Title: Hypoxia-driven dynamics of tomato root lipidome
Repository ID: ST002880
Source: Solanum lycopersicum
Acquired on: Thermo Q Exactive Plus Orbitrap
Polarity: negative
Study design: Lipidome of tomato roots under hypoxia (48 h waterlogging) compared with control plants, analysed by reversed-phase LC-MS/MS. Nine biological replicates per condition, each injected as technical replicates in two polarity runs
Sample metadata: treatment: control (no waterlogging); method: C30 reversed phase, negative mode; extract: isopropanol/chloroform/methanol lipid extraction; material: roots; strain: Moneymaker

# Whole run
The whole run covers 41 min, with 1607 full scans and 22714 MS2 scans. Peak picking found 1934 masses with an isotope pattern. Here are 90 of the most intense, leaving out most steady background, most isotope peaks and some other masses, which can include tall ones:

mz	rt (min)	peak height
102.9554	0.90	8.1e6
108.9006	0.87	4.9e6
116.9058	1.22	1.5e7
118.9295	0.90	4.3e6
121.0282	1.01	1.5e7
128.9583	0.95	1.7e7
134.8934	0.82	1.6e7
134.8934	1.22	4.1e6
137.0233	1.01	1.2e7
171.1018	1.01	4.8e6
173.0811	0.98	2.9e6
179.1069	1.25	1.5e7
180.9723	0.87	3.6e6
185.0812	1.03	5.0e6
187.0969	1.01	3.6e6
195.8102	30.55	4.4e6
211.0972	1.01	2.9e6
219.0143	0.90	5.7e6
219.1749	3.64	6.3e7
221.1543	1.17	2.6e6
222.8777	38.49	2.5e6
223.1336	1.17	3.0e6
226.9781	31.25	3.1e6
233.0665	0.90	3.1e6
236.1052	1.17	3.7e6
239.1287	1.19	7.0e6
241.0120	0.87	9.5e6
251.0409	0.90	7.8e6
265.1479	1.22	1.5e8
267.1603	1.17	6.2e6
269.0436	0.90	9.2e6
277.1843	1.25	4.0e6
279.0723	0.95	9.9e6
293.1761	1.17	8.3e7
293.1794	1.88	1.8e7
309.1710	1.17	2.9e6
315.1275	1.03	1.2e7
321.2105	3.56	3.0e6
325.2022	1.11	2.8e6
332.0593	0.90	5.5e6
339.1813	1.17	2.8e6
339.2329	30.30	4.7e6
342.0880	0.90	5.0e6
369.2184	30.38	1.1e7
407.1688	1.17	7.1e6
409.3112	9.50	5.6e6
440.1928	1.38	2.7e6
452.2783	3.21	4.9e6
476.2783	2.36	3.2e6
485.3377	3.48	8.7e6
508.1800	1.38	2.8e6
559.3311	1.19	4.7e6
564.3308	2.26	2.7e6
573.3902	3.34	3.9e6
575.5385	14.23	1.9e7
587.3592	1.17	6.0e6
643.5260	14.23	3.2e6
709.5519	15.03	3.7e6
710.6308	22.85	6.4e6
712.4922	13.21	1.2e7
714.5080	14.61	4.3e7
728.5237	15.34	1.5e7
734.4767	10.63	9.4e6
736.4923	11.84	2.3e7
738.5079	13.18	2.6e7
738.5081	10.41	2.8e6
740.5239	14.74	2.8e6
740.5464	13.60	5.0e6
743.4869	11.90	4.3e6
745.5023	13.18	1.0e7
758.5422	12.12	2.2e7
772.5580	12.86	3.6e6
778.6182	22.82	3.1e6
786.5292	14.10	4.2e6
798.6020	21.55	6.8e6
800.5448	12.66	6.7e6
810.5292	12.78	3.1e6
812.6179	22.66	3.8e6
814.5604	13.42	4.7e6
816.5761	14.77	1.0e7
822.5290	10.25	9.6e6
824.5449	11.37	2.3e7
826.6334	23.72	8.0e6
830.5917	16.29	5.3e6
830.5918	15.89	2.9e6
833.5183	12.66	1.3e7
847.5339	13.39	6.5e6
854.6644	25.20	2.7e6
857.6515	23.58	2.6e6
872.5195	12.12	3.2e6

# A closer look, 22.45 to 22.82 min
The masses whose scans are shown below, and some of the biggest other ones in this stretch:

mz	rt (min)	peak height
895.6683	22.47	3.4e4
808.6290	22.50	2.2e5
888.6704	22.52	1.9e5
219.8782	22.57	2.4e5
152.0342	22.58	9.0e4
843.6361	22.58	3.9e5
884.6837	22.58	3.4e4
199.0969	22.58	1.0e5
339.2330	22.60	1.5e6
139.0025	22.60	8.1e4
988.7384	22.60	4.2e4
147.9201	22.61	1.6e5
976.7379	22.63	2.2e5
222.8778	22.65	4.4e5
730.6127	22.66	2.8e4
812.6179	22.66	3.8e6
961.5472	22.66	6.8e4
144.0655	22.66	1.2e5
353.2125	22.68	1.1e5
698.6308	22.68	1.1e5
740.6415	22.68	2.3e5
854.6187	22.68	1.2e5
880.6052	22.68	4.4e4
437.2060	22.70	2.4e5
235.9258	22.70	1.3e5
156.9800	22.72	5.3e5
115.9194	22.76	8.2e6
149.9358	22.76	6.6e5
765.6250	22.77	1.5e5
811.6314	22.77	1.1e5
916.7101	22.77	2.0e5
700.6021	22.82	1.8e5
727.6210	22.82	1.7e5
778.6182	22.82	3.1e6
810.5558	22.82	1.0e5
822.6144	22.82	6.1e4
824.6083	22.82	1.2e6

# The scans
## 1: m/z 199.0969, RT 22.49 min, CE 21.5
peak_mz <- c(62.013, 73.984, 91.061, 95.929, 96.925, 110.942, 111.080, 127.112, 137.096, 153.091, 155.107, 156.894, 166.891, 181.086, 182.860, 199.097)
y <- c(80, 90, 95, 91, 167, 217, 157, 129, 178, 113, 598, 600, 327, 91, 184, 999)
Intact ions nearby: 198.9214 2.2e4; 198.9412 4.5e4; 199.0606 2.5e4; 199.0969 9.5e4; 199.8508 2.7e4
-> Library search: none. No formula scored well. Losses from the precursor: CO2 to 155.107. The spectrum may be mixed.

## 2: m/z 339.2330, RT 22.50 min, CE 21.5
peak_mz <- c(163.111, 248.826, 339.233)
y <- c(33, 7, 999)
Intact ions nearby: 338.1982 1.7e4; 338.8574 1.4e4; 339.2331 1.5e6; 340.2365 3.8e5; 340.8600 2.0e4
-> Likely 2,2`-Methylenebis(6-tert-butyl-p-cresol), Cc1cc(Cc2cc(C)cc(C(C)(C)C)c2O)c(O)c(C(C)(C)C)c1 (C23H32O2, [M-H]-).

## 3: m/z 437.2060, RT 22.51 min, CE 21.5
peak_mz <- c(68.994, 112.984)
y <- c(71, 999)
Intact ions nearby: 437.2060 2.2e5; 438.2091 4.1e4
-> Best ion formula, uncertain: C23H30N2NaO5-. Another ion of the same compound would help confirm this.

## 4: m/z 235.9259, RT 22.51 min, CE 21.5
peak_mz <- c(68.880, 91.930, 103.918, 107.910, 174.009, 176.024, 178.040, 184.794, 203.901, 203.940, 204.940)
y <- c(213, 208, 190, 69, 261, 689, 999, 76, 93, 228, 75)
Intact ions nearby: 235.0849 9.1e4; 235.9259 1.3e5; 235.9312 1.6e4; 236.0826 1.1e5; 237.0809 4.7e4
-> Reads as inorganic or metal-containing ion. A better scan would help confirm this.

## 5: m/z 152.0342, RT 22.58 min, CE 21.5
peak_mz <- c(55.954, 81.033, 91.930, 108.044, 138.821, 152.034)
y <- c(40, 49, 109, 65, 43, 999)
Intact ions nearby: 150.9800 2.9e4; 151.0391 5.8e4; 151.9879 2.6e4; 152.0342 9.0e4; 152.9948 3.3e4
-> Reads as inorganic or metal-containing ion. A better scan would help confirm this.

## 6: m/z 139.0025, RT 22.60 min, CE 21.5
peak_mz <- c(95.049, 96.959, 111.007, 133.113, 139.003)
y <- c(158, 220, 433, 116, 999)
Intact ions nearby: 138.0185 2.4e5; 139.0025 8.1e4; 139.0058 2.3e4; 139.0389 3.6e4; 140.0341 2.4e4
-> Reads as inorganic or metal-containing ion. A better scan would help confirm this. The spectrum may be mixed.

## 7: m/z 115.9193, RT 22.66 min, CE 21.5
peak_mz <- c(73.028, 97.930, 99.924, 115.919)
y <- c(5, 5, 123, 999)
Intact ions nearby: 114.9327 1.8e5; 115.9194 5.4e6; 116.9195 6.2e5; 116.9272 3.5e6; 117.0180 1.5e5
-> Reads as inorganic or metal-containing ion. A better scan would help confirm this.

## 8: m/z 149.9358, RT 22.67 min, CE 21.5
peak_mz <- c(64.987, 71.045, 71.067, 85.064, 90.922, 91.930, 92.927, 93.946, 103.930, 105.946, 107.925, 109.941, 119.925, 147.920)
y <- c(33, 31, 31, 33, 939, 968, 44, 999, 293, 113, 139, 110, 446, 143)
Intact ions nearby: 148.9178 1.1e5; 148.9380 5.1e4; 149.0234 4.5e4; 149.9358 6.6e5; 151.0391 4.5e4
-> Reads as inorganic or metal-containing ion.

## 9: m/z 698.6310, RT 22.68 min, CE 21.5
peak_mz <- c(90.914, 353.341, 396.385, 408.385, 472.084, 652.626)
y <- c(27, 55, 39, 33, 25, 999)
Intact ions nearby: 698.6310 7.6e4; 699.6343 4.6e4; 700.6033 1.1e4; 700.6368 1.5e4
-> Composition C42H84NO6-; not identified further.
Fragment ions: 353.341 C23H45O2- | 652.626 C41H82NO4- (CH2O2 lost)

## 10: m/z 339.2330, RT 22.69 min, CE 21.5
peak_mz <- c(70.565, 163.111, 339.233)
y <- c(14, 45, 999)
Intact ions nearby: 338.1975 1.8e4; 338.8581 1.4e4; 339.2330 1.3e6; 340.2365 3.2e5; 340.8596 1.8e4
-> Composition C23H31O2-; not identified further. A better scan would help confirm this.

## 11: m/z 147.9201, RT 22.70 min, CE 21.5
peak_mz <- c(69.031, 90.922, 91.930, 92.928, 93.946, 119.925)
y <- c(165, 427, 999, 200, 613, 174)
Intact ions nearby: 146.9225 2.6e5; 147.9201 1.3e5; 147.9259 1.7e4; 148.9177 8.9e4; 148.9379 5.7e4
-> Reads as inorganic or metal-containing ion.

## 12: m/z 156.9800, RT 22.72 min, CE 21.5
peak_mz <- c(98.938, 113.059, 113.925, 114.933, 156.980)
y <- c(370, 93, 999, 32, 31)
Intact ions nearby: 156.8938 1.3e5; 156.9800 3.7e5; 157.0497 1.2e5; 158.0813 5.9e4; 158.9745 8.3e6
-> Reads as inorganic or metal-containing ion.

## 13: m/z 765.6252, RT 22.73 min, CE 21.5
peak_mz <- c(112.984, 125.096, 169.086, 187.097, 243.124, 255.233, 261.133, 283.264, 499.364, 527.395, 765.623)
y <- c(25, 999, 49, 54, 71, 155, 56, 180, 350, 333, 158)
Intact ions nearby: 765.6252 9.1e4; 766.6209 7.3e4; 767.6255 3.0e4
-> Composition C46H85O8-; not identified further. Likely class: Glycerolipids.
Fragment ions: 169.086 C9H13O3- | 187.097 C9H15O4- | 243.124 C12H19O5- | 255.233 C16H31O2- | 261.133 C12H21O6- | 283.264 C18H35O2- | 499.364 C28H51O7- | 527.395 C30H55O7- | 765.623 C46H85O8- precursor

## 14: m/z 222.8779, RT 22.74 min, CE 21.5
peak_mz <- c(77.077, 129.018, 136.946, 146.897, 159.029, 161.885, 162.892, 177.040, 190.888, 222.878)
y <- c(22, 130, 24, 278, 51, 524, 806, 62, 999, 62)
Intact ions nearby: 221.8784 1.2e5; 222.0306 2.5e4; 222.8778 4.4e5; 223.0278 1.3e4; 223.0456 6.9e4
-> Reads as inorganic or metal-containing ion.

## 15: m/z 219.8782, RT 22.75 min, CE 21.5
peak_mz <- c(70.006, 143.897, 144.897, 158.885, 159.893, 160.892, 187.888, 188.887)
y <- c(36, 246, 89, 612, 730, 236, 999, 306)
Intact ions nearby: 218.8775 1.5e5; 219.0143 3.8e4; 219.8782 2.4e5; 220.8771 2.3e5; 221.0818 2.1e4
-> Reads as inorganic or metal-containing ion.

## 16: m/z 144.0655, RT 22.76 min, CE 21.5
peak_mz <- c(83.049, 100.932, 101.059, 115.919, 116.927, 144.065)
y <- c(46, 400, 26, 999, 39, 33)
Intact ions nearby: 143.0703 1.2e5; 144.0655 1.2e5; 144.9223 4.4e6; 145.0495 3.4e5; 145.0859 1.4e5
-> Reads as inorganic or metal-containing ion.

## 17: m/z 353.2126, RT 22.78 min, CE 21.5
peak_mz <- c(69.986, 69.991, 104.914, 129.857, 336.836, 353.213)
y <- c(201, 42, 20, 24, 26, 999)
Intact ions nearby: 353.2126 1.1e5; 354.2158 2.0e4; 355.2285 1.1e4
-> Best ion formula, uncertain: C23H29O3-. A better scan would help confirm this.

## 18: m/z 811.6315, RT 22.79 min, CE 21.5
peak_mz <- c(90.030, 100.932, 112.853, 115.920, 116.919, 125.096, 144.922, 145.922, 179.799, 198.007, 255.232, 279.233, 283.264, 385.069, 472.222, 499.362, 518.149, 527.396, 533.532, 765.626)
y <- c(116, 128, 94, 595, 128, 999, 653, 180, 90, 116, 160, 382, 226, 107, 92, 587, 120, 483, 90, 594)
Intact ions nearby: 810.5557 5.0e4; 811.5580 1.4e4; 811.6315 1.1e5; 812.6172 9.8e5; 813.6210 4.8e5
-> Best ion formula, uncertain: C47H87O10-. Another ion of the same compound would help confirm this.

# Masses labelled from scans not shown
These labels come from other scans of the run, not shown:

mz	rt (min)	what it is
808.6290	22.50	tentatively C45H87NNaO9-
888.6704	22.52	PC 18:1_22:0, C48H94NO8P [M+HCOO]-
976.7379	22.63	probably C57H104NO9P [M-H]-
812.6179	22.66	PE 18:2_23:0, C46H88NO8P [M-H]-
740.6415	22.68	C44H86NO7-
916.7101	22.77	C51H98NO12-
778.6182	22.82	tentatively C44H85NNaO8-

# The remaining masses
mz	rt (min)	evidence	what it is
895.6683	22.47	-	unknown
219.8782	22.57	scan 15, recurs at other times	probably an inorganic or metal-containing ion (perhaps background, or a peak's tail)
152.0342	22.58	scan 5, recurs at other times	probably an inorganic or metal-containing ion (perhaps background, or a peak's tail)
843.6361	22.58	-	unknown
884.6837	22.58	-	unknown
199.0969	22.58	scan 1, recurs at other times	unknown (perhaps background, or a peak's tail)
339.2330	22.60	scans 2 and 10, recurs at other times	likely 2,2`-Methylenebis(6-tert-butyl-p-cresol), C23H32O2 [M-H]-, usually a lab contaminant (perhaps background, or a peak's tail)
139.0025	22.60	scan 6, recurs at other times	probably an inorganic or metal-containing ion (perhaps background, or a peak's tail)
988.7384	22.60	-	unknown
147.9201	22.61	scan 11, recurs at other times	probably an inorganic or metal-containing ion (perhaps background, or a peak's tail)
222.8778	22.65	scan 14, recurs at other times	probably an inorganic or metal-containing ion (perhaps background, or a peak's tail)
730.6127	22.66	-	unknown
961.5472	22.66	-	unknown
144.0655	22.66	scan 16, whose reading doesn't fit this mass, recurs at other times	unknown (perhaps background, or a peak's tail)
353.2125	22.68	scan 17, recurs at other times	tentatively C23H29O3- (perhaps background, or a peak's tail)
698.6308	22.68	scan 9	C42H84NO6-
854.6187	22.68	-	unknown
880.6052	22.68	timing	probably [M-H+HCOONa]- of the molecule that gives 812.6179 (PE 18:2_23:0)
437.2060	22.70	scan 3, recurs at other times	tentatively C23H30N2NaO5- (perhaps background, or a peak's tail)
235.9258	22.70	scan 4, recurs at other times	probably an inorganic or metal-containing ion (perhaps background, or a peak's tail)
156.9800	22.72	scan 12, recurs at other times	probably an inorganic or metal-containing ion (perhaps background, or a peak's tail)
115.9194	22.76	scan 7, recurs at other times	probably an inorganic or metal-containing ion (perhaps background, or a peak's tail)
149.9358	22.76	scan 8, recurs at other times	probably an inorganic or metal-containing ion (perhaps background, or a peak's tail)
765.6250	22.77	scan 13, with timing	C46H85O8-, probably an in-source fragment of the molecule that gives 811.6314 (tentatively C47H87O10-)
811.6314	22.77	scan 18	tentatively C47H87O10-
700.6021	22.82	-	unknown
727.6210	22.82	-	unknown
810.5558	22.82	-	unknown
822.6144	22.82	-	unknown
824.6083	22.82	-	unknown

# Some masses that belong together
- At 22.66 min, 2 masses probably come from one molecule, PE 18:2_23:0 (C46H88NO8P): 812.6179 [M-H]- and 880.6052 [M-H+HCOONa]-.